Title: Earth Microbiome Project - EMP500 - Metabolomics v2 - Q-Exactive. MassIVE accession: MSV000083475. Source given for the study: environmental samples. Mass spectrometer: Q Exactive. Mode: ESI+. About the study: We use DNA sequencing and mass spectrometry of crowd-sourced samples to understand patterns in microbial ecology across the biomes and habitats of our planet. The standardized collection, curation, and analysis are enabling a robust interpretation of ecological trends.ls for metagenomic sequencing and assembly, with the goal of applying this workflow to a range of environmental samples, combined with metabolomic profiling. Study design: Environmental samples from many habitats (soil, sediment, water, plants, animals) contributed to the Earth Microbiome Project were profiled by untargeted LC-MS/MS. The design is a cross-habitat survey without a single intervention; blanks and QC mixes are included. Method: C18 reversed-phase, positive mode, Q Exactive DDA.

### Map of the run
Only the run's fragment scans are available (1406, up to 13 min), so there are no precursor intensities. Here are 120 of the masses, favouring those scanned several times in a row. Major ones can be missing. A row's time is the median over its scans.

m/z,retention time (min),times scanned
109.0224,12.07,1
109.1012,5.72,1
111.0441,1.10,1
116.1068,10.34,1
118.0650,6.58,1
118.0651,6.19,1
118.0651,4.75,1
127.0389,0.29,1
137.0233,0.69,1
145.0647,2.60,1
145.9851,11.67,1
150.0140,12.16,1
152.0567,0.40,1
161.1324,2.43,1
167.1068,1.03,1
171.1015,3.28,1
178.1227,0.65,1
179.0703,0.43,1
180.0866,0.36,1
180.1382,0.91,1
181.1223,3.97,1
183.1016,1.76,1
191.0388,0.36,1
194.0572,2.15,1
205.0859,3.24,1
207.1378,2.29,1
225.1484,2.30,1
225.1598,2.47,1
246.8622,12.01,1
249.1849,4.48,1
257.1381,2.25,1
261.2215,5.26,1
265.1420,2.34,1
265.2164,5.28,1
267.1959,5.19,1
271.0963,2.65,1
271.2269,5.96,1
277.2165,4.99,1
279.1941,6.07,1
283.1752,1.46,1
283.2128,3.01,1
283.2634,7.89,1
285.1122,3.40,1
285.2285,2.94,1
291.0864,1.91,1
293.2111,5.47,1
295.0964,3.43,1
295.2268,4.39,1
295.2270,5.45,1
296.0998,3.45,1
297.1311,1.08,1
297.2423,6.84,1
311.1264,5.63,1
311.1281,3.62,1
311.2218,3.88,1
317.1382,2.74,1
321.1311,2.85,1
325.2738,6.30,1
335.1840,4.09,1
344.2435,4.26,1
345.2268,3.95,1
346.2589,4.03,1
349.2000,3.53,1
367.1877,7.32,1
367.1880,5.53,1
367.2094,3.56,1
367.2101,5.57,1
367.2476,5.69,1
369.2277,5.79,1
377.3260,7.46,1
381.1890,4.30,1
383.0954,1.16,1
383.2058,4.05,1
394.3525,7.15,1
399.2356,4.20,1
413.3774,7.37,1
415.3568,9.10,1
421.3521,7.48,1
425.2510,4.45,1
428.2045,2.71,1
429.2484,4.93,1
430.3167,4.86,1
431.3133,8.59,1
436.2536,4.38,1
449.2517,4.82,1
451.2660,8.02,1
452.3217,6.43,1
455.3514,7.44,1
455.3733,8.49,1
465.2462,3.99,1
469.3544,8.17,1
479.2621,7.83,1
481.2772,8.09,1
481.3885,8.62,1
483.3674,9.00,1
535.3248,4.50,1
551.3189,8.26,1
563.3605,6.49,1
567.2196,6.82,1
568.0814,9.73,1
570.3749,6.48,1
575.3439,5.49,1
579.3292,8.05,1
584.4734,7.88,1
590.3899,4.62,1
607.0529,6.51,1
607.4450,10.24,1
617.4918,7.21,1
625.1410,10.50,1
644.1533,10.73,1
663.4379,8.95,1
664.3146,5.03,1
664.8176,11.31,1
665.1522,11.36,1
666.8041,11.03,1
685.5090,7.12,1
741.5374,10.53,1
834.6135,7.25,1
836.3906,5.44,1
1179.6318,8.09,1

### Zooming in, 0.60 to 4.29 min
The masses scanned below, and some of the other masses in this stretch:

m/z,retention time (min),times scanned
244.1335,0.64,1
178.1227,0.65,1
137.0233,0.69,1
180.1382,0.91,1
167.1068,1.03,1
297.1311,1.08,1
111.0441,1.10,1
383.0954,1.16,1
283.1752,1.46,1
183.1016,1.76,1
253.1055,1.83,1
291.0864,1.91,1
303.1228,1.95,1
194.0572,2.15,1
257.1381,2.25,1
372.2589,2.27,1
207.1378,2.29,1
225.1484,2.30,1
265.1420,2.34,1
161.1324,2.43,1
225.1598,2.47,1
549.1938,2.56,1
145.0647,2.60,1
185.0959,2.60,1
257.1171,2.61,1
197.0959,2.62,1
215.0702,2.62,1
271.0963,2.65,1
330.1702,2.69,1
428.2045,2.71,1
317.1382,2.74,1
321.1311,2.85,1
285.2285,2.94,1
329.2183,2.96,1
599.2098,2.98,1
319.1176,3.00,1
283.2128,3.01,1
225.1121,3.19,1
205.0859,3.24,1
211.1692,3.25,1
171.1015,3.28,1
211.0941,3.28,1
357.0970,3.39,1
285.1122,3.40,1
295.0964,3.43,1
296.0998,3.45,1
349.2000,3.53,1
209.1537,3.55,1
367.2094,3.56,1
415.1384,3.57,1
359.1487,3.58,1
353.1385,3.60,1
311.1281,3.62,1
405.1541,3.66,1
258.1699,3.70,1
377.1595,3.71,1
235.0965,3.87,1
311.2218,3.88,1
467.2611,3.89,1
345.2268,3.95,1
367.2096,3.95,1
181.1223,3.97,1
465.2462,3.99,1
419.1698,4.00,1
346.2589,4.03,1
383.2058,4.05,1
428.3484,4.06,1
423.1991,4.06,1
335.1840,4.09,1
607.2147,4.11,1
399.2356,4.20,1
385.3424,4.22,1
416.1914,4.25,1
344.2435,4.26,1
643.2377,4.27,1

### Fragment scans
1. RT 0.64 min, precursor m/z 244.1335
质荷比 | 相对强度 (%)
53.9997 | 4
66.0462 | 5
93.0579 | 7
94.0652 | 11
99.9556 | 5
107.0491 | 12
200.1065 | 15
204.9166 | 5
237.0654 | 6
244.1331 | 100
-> Best ion formula, uncertain: C15H18NO2+.
Peak formulas, by exact mass: 93.0579: C6H7N+•; 94.0652: C6H8N+; 107.0491: C7H7O+; 200.1065: C13H14NO+ (loss of C2H4O); 244.1331: C15H18NO2+ precursor

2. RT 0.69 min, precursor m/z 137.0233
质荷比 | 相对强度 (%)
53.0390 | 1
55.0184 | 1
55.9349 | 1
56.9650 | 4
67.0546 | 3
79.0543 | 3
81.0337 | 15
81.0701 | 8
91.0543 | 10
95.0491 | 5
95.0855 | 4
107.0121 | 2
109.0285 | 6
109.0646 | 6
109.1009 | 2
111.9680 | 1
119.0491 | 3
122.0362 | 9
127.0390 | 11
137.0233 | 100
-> The ion is C7H5O3+.

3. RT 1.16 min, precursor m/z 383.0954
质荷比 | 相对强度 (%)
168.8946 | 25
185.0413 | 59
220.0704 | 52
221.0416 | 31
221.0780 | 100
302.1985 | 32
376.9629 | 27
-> C15H20NaO10+; most likely C15H20O10 as [M+Na]+. No structure assigned.
Candidates for C15H20O10 [M+Na]+, with the chance of each: 11% Benzoic acid + 1O, 2MeO, O-Hex, COc1cc(C(=O)OC2OC(CO)C(O)C(O)C2O)cc(OC)c1O; 9% Glucosyringic acid, COc1cc(C(=O)O)cc(OC)c1OC1OC(CO)C(O)C(O)C1O; 3% COc1cc(C(=O)OC2OC(CO)C(O)C(O)C2O)cc(O)c1OC; 77% none of these
Peak formulas, by exact mass: 185.0413: C6H10NaO5+; 220.0704: C10H13NaO4+•; 221.0416: C9H10NaO5+; 221.0780: C10H14NaO4+

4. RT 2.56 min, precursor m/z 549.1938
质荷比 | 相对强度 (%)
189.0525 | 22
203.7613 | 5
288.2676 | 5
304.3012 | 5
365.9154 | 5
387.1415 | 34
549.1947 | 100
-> The ion is C25H34NaO12+.
Peak formulas, by exact mass: 189.0525: C9H10NaO3+; 387.1415: C19H24NaO7+; 549.1947: C25H34NaO12+ precursor

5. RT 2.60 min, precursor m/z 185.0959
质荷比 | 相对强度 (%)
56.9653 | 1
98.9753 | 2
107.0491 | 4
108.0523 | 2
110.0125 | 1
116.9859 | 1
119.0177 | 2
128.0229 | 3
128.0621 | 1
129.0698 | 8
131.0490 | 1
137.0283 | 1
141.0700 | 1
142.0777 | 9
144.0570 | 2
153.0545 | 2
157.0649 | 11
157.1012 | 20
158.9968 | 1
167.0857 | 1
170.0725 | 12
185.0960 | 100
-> The ion is C13H13O+.
Peak formulas, by exact mass: 107.0491: C7H7O+ (loss of C6H6); 129.0698: C10H9+ (loss of C3H4O); 131.0490: C9H7O+ (loss of C4H6); 141.0700: C11H9+ (loss of C2H4O); 142.0777: C11H10+•; 157.0649: C11H9O+ (loss of C2H4); 157.1012: C12H13+ (loss of CO); 167.0857: C13H11+ (loss of H2O); 170.0725: C12H10O+•; 185.0960: C13H13O+ precursor

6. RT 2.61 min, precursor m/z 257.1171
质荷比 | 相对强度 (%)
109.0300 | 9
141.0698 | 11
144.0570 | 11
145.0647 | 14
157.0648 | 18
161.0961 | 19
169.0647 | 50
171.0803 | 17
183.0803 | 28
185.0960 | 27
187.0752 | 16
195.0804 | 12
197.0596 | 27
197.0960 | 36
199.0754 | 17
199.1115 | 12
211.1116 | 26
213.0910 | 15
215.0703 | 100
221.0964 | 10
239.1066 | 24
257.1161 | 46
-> The ion is C16H17O3+.
Peak formulas, by exact mass: 141.0698: C11H9+; 144.0570: C10H8O+•; 145.0647: C10H9O+; 157.0648: C11H9O+; 161.0961: C11H13O+ (loss of C5H4O2); 169.0647: C12H9O+ (loss of C4H8O2); 171.0803: C12H11O+ (loss of C4H6O2); 183.0803: C13H11O+ (loss of C3H6O2); 185.0960: C13H13O+ (loss of C3H4O2); 187.0752: C12H11O2+ (loss of C4H6O); 195.0804: C14H11O+ (loss of C2H6O2); 197.0596: C13H9O2+ (loss of C3H8O); 197.0960: C14H13O+ (loss of C2H4O2); 199.0754: C13H11O2+ (loss of C3H6O); 199.1115: C14H15O+ (loss of C2H2O2); 211.1116: C15H15O+ (loss of CH2O2); 213.0910: C14H13O2+ (loss of C2H4O); 215.0703: C13H11O3+ (loss of C3H6); 221.0964: C16H13O+ (loss of 2 H2O); 239.1066: C16H15O2+ (loss of H2O); 257.1161: C16H17O3+ precursor

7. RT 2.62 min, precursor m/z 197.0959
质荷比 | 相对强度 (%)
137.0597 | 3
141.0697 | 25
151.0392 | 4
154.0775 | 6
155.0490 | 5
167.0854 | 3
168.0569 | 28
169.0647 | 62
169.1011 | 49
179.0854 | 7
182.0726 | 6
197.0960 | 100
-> The ion is C14H13O+.
Peak formulas, by exact mass: 141.0697: C11H9+ (loss of C3H4O); 155.0490: C11H7O+ (loss of C3H6); 167.0854: C13H11+ (loss of CH2O); 168.0569: C12H8O+•; 169.0647: C12H9O+ (loss of C2H4); 169.1011: C13H13+ (loss of CO); 179.0854: C14H11+ (loss of H2O); 197.0960: C14H13O+ precursor

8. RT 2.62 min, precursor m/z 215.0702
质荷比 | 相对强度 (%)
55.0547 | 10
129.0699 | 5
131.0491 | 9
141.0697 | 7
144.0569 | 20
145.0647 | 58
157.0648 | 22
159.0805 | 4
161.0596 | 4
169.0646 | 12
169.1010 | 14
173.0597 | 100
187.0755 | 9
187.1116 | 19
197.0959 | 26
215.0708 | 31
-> The ion is C13H11O3+.
Peak formulas, by exact mass: 129.0699: C10H9+ (loss of C3H2O3); 131.0491: C9H7O+ (loss of C4H4O2); 141.0697: C11H9+ (loss of C2H2O3); 144.0569: C10H8O+•; 145.0647: C10H9O+ (loss of C3H2O2); 157.0648: C11H9O+ (loss of C2H2O2); 159.0805: C11H11O+ (loss of C2O2); 161.0596: C10H9O2+ (loss of C3H2O); 169.0646: C12H9O+ (loss of CH2O2); 173.0597: C11H9O2+ (loss of C2H2O); 187.0755: C12H11O2+ (loss of CO); 215.0708: C13H11O3+ precursor

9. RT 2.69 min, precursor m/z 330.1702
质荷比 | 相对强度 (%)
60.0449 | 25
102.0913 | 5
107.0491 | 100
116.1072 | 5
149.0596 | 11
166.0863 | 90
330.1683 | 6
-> The ion is C19H24NO4+.
Peak formulas, by exact mass: 60.0449: C2H6NO+; 102.0913: C5H12NO+; 107.0491: C7H7O+; 116.1072: C6H14NO+; 149.0596: C9H9O2+; 166.0863: C9H12NO2+; 330.1683: C19H24NO4+ precursor

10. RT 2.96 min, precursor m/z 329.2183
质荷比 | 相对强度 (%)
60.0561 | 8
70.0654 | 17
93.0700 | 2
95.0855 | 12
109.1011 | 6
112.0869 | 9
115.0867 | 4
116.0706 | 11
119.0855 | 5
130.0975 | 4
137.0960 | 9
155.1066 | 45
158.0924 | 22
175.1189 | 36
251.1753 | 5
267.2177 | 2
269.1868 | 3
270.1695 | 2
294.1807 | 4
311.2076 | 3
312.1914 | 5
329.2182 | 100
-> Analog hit: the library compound | CCCC=CC(=O)NC(CCCNC(=N)N)C(=O)O | [M+H]+ | delta +58.0419 | +C3H6O. Ion C15H29N4O4+, neutral C15H28N4O4. Treat the relationship as a lead only.
Peak formulas, by exact mass: 70.0654: C4H8N+; 112.0869: C5H10N3+; 115.0867: C5H11N2O+; 116.0706: C5H10NO2+; 130.0975: C5H12N3O+; 137.0960: C9H13O+; 155.1066: C9H15O2+; 158.0924: C6H12N3O2+; 175.1189: C6H15N4O2+; 251.1753: C14H23N2O2+ (loss of CH6N2O2); 269.1868: C14H25N2O3+ (loss of CH4N2O); 270.1695: C14H24NO4+ (loss of CH5N3); 311.2076: C15H27N4O3+ (loss of H2O); 312.1914: C15H26N3O4+ (loss of NH3); 329.2182: C15H29N4O4+ precursor

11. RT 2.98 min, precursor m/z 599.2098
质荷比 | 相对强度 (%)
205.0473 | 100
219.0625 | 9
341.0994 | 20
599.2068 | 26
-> C29H36NaO12+; most likely C29H36O12 as [M+Na]+. No structure assigned.
Peak formulas, by exact mass: 205.0473: C9H10NaO4+; 219.0625: C10H12NaO4+; 341.0994: C17H18NaO6+; 599.2068: C29H36NaO12+ precursor

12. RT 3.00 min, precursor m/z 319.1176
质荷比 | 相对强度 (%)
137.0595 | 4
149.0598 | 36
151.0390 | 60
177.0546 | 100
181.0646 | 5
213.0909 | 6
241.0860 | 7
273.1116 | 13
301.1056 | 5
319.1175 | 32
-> C17H19O6+; most likely C17H18O6 as [M+H]+. No structure assigned.
Candidates for C17H18O6 [M+H]+, with the chance of each: 41% COc1cc(C(=O)C(CO)c2ccc(O)c(OC)c2)ccc1O; 18% Erone, COc1cc(C(=O)C(CO)Oc2ccccc2OC)ccc1O; 7% COc1ccc(C(=O)C(O)Cc2ccc(O)c(OC)c2)c(O)c1; 4% COc1ccc(O)c(C(=O)C(CO)c2ccc(OC)c(O)c2)c1; 30% none of these
Peak formulas, by exact mass: 137.0595: C8H9O2+; 149.0598: C9H9O2+; 151.0390: C8H7O3+; 177.0546: C10H9O3+; 181.0646: C13H9O+; 213.0909: C14H13O2+; 241.0860: C15H13O3+ (loss of C2H6O3); 273.1116: C16H17O4+ (loss of CH2O2); 319.1175: C17H19O6+ precursor

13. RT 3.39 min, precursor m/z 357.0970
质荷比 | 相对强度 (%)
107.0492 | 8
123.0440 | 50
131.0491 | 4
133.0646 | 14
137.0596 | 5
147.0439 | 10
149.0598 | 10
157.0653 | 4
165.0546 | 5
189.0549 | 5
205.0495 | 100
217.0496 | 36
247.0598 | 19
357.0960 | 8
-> C19H17O7+; most likely C19H16O7 as [M+H]+. No structure assigned.
Peak formulas, by exact mass: 107.0492: C7H7O+; 123.0440: C7H7O2+; 131.0491: C9H7O+; 133.0646: C9H9O+; 137.0596: C8H9O2+; 147.0439: C9H7O2+; 149.0598: C9H9O2+; 157.0653: C11H9O+; 165.0546: C9H9O3+; 189.0549: C11H9O3+; 205.0495: C11H9O4+; 217.0496: C12H9O4+; 247.0598: C13H11O5+; 357.0960: C19H17O7+ precursor

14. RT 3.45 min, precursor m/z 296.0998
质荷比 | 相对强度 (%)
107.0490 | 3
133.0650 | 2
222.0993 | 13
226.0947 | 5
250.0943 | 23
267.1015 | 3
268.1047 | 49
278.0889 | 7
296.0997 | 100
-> The ion is C18H15O4+. The selected precursor is its M+1 isotope peak.

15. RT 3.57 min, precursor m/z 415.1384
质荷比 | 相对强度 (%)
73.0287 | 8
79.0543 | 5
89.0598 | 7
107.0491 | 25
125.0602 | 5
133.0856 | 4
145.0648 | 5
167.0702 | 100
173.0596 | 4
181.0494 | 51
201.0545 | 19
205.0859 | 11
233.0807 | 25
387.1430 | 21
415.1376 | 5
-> The ion is C22H23O8+.
Candidates, with the chance of each: 19% COc1cc(C=C(C=O)C(C=O)=Cc2cc(OC)c(O)c(OC)c2)cc(OC)c1O as [M+H]+; 7% C=C(C(=O)c1cc(OC)c(O)c(OC)c1)C(CO)C(=O)c1cc(OC)c(O)c(OC)c1 as [M+H-H2O]+; 4% COc1cc(C2OC(=O)C3C(c4cc(OC)c(O)c(OC)c4)OCC23)cc(OC)c1O as [M+H-H2O]+ (in silico); 70% none of these
Peak formulas, by exact mass: 73.0287: C3H5O2+; 79.0543: C6H7+; 89.0598: C4H9O2+; 107.0491: C7H7O+; 125.0602: C7H9O2+; 133.0856: C6H13O3+; 145.0648: C10H9O+; 167.0702: C9H11O3+; 173.0596: C11H9O2+; 181.0494: C9H9O4+; 201.0545: C12H9O3+; 205.0859: C12H13O3+; 233.0807: C13H13O4+; 387.1430: C21H23O7+ (loss of CO); 415.1376: C22H23O8+ precursor

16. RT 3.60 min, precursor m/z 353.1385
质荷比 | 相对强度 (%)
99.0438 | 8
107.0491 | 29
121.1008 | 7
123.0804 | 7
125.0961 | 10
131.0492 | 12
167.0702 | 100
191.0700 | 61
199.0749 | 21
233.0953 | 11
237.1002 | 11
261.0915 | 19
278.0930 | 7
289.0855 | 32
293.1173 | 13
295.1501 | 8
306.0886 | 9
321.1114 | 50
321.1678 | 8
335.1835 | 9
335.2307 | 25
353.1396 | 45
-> The ion is C21H21O5+.
Peak formulas, by exact mass: 99.0438: C5H7O2+; 107.0491: C7H7O+; 121.1008: C9H13+; 123.0804: C8H11O+; 125.0961: C8H13O+; 131.0492: C9H7O+; 167.0702: C9H11O3+; 191.0700: C11H11O3+; 199.0749: C13H11O2+; 233.0953: C17H13O+; 261.0915: C18H13O2+ (loss of C3H8O3); 289.0855: C19H13O3+; 293.1173: C19H17O3+ (loss of C2H4O2); 321.1114: C20H17O4+ (loss of CH4O); 353.1396: C21H21O5+ precursor

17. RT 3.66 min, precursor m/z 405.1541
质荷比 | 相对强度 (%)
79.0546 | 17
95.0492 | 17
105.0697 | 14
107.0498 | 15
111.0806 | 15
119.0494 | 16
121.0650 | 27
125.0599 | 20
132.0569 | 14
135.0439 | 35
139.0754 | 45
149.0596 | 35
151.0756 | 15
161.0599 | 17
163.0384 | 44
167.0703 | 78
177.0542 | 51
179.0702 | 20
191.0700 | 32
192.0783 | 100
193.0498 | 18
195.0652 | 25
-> C21H25O8+; most likely C21H24O8 as [M+H]+. No structure assigned.
Candidates for C21H24O8 [M+H]+, with the chance of each: 13% Nitidanin, COc1cc(C2Oc3cc(C=CCO)cc(OC)c3OC2CO)cc(OC)c1O; 87% none of these
Peak formulas, by exact mass: 79.0546: C6H7+; 95.0492: C6H7O+; 105.0697: C8H9+; 107.0498: C7H7O+; 111.0806: C7H11O+; 119.0494: C8H7O+; 121.0650: C8H9O+; 125.0599: C7H9O2+; 132.0569: C9H8O+•; 135.0439: C8H7O2+; 139.0754: C8H11O2+; 149.0596: C9H9O2+; 151.0756: C9H11O2+; 161.0599: C10H9O2+; 163.0384: C9H7O3+; 167.0703: C9H11O3+; 177.0542: C10H9O3+; 179.0702: C10H11O3+; 191.0700: C11H11O3+; 192.0783: C11H12O3+•; 193.0498: C10H9O4+; 195.0652: C10H11O4+

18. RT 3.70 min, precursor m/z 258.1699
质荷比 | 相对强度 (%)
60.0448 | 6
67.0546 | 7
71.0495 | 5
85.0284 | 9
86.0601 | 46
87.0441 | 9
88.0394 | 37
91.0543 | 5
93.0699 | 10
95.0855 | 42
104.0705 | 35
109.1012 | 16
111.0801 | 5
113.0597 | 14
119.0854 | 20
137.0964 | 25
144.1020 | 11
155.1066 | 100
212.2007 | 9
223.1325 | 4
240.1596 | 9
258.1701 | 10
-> C13H24NO4+; most likely C13H23NO4 as [M+H]+. No structure assigned.
Peak formulas, by exact mass: 60.0448: C2H6NO+; 67.0546: C5H7+; 71.0495: C4H7O+; 85.0284: C4H5O2+; 86.0601: C4H8NO+; 87.0441: C4H7O2+; 88.0394: C3H6NO2+; 91.0543: C7H7+; 93.0699: C7H9+; 95.0855: C7H11+; 104.0705: C4H10NO2+; 109.1012: C8H13+; 111.0801: C7H11O+; 113.0597: C6H9O2+; 119.0854: C9H11+; 137.0964: C9H13O+; 144.1020: C7H14NO2+; 155.1066: C9H15O2+; 223.1325: C13H19O3+ (loss of H2O + NH3); 240.1596: C13H22NO3+ (loss of H2O); 258.1701: C13H24NO4+ precursor

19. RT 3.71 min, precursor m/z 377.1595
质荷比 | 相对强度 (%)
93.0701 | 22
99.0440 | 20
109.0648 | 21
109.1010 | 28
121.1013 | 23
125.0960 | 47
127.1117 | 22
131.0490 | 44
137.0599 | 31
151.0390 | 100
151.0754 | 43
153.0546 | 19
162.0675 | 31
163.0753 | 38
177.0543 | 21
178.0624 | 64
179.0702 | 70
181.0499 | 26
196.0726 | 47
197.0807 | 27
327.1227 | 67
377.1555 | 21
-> The ion is C20H25O7+.
Peak formulas, by exact mass: 93.0701: C7H9+; 99.0440: C5H7O2+; 109.0648: C7H9O+; 109.1010: C8H13+; 121.1013: C9H13+; 125.0960: C8H13O+; 127.1117: C8H15O+; 131.0490: C9H7O+; 137.0599: C8H9O2+; 151.0390: C8H7O3+; 151.0754: C9H11O2+; 153.0546: C8H9O3+; 162.0675: C10H10O2+•; 163.0753: C10H11O2+; 177.0543: C10H9O3+; 178.0624: C10H10O3+•; 179.0702: C10H11O3+; 181.0499: C9H9O4+; 196.0726: C10H12O4+•; 197.0807: C10H13O4+; 327.1227: C19H19O5+; 377.1555: C20H25O7+ precursor

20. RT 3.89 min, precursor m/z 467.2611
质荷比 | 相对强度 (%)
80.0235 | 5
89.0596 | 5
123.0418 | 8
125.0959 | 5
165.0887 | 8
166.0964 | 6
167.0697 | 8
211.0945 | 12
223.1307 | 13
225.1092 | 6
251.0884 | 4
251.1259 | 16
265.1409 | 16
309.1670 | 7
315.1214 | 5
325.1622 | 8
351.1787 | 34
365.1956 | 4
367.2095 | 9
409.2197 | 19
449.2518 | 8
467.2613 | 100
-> C23H40NaO8+; most likely C23H40O8 as [M+Na]+. No structure assigned.
Peak formulas, by exact mass: 89.0596: C4H9O2+; 123.0418: C5H8NaO2+; 125.0959: C8H13O+; 165.0887: C8H14NaO2+; 167.0697: C9H11O3+; 211.0945: C9H16NaO4+; 223.1307: C11H20NaO3+; 225.1092: C10H18NaO4+; 251.0884: C11H16NaO5+; 251.1259: C12H20NaO4+; 265.1409: C13H22NaO4+; 309.1670: C15H26NaO5+; 325.1622: C15H26NaO6+; 351.1787: C17H28NaO6+; 365.1956: C20H29O6+; 367.2095: C18H32NaO6+; 409.2197: C20H34NaO7+ (loss of C3H6O); 449.2518: C23H38NaO7+ (loss of H2O); 467.2613: C23H40NaO8+ precursor

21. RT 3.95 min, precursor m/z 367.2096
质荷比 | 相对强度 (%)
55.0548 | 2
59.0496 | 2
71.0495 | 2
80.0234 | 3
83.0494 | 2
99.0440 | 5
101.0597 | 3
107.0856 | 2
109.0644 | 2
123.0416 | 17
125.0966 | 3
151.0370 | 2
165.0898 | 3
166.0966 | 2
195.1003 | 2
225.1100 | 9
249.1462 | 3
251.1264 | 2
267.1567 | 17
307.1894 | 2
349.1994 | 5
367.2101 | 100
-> The ion is C18H32NaO6+. Another ion of the same compound would help confirm this.
Peak formulas, by exact mass: 55.0548: C4H7+; 59.0496: C3H7O+; 71.0495: C4H7O+; 83.0494: C5H7O+; 99.0440: C5H7O2+; 101.0597: C5H9O2+; 107.0856: C8H11+; 109.0644: C7H9O+; 123.0416: C5H8NaO2+; 125.0966: C8H13O+; 151.0370: C6H8NaO3+; 225.1100: C10H18NaO4+; 249.1462: C13H22NaO3+; 251.1264: C12H20NaO4+; 267.1567: C13H24NaO4+; 307.1894: C18H27O4+; 349.1994: C18H30NaO5+ (loss of H2O); 367.2101: C18H32NaO6+ precursor

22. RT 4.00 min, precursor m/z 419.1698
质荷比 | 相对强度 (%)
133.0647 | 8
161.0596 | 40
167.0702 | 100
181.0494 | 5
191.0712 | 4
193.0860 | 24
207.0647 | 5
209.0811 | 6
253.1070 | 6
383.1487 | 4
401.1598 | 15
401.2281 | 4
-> C22H27O8+; most likely C22H26O8 as [M+H]+. No structure assigned.
Candidates for C22H26O8 [M+H]+, with the chance of each: 11% 3,4-bis[(4-hydroxy-3,5-dimethoxyphenyl)methyl]oxolan-2-one, COc1cc(CC2COC(=O)C2Cc2cc(OC)c(O)c(OC)c2)cc(OC)c1O (in silico); 89% none of these
Peak formulas, by exact mass: 133.0647: C9H9O+; 161.0596: C10H9O2+; 167.0702: C9H11O3+; 181.0494: C9H9O4+; 191.0712: C11H11O3+; 193.0860: C11H13O3+; 207.0647: C11H11O4+; 209.0811: C11H13O4+; 253.1070: C13H17O5+; 383.1487: C22H23O6+ (loss of 2 H2O); 401.1598: C22H25O7+ (loss of H2O)

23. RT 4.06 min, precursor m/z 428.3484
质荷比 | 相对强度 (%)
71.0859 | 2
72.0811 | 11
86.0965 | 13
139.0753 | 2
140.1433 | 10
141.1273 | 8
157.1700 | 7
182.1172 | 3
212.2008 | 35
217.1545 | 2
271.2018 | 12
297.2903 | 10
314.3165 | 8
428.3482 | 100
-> C23H46N3O4+; most likely C23H45N3O4 as [M+H]+. No structure assigned.
Candidates for C23H45N3O4 [M+H]+, with the chance of each: 19% CCCCCCCCC(=O)NCCCCNCCCCCNC(=O)CCCC(=O)O (in silico); 81% none of these
Peak formulas, by exact mass: 71.0859: C5H11+; 72.0811: C4H10N+; 86.0965: C5H12N+; 139.0753: C8H11O2+; 140.1433: C9H18N+; 141.1273: C9H17O+; 157.1700: C9H21N2+; 182.1172: C10H16NO2+; 212.2008: C13H26NO+; 217.1545: C10H21N2O3+; 271.2018: C14H27N2O3+; 297.2903: C18H37N2O+; 314.3165: C18H40N3O+; 428.3482: C23H46N3O4+ precursor

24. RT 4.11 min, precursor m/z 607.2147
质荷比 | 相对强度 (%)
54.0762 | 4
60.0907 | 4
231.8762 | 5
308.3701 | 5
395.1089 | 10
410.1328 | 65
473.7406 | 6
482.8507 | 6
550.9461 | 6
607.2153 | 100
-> C31H36NaO11+; most likely C31H36O11 as [M+Na]+. No structure assigned.
Candidates for C31H36O11 [M+Na]+, with the chance of each: 27% buddlenol B, COc1cc(C(O)C(CO)Oc2c(OC)cc(C3Oc4c(OC)cc(C=CCO)cc4C3CO)cc2OC)ccc1O; 7% Hedyotol C, COc1cc(C(O)C(CO)Oc2c(OC)cc(C3OCC4C(c5ccc(O)c(OC)c5)OCC34)cc2OC)ccc1O; 6% COc1cc(C(O)C(CO)Oc2c(OC)cc(C3OC(c4ccc(O)c(OC)c4)C4COCC34)cc2OC)ccc1O; 4% Ficusesquilignan A, COc1cc(C(O)C(CO)Oc2ccc(C3OCC4C(c5cc(OC)c(O)c(OC)c5)OCC34)cc2OC)ccc1O; 56% none of these
Peak formulas, by exact mass: 395.1089: C20H20NaO7+; 410.1328: C21H23NaO7+•; 607.2153: C31H36NaO11+ precursor

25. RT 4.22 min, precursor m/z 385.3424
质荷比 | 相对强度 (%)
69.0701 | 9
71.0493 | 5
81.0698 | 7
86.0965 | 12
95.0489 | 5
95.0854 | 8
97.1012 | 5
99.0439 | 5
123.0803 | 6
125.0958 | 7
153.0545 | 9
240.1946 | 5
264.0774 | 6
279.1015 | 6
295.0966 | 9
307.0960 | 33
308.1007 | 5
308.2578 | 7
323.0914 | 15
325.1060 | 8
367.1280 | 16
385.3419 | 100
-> The ion is C22H45N2O3+. This scan alone may not settle the call.

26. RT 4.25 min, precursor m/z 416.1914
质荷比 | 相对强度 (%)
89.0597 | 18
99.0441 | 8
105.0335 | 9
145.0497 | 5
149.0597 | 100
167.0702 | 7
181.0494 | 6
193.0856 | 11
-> C19H30NO9+; most likely C19H26O9 as [M+NH4]+. No structure assigned.
Candidates for C19H26O9 [M+NH4]+, with the chance of each: 21% O=C(CCC(=O)OCCOCCOC(=O)c1ccccc1)OCCOCCO (in silico); 79% none of these
Peak formulas, by exact mass: 89.0597: C4H9O2+; 99.0441: C5H7O2+; 105.0335: C7H5O+; 145.0497: C6H9O4+; 149.0597: C9H9O2+; 167.0702: C9H11O3+; 181.0494: C9H9O4+; 193.0856: C11H13O3+

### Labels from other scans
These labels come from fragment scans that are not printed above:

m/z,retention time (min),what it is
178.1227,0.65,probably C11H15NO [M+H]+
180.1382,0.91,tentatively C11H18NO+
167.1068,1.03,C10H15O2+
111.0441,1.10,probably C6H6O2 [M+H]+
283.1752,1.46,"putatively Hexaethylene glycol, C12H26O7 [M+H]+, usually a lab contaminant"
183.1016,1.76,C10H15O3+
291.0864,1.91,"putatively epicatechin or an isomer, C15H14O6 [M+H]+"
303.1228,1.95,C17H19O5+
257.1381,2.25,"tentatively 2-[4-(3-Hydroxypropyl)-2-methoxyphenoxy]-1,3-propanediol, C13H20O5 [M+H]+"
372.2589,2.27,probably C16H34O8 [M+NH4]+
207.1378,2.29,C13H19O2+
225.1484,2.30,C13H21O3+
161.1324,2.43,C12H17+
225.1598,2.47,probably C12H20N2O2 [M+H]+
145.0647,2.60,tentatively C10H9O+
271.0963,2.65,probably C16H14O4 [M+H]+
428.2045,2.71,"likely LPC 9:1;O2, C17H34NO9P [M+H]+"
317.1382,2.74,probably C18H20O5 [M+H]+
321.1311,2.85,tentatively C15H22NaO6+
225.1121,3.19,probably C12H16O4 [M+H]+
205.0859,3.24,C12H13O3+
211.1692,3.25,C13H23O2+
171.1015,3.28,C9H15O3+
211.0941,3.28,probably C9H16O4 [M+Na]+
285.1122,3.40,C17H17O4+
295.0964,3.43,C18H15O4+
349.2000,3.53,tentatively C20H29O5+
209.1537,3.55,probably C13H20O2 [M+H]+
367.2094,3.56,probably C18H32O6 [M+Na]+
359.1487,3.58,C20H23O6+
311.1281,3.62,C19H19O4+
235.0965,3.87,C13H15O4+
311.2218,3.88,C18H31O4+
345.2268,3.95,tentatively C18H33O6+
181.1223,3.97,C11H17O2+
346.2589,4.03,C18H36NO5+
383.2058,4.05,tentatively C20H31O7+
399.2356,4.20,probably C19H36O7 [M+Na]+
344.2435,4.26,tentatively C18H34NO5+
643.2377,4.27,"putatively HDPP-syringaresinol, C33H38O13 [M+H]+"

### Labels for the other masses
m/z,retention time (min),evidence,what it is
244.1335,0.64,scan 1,tentatively C15H18NO2+
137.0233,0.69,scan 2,probably C7H5O3+
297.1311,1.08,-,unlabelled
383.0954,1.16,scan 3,probably C15H20O10 [M+Na]+
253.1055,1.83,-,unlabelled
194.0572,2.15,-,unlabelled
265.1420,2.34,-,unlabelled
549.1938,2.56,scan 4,C25H34NaO12+
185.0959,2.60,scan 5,C13H13O+
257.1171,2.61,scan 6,C16H17O3+
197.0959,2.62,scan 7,C14H13O+
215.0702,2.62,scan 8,C13H11O3+
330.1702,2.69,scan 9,C19H24NO4+
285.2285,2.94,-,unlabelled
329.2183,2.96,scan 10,probably C15H28N4O4 [M+H]+
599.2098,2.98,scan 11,probably C29H36O12 [M+Na]+
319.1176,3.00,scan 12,probably C17H18O6 [M+H]+
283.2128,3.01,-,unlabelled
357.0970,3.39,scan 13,probably C19H16O7 [M+H]+
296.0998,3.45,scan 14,perhaps an isotope peak of C18H15O4+
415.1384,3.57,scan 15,C22H23O8+
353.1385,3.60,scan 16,C21H21O5+
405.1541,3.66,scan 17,probably C21H24O8 [M+H]+
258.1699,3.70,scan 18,probably C13H23NO4 [M+H]+
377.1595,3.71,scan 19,C20H25O7+
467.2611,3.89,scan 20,probably C23H40O8 [M+Na]+
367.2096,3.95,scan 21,probably C18H32NaO6+
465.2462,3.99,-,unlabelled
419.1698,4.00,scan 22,probably C22H26O8 [M+H]+
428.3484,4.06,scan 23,probably C23H45N3O4 [M+H]+
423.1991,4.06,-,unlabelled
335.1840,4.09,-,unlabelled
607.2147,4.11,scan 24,probably C31H36O11 [M+Na]+
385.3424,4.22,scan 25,probably C22H45N2O3+
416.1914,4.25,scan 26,probably C19H26O9 [M+NH4]+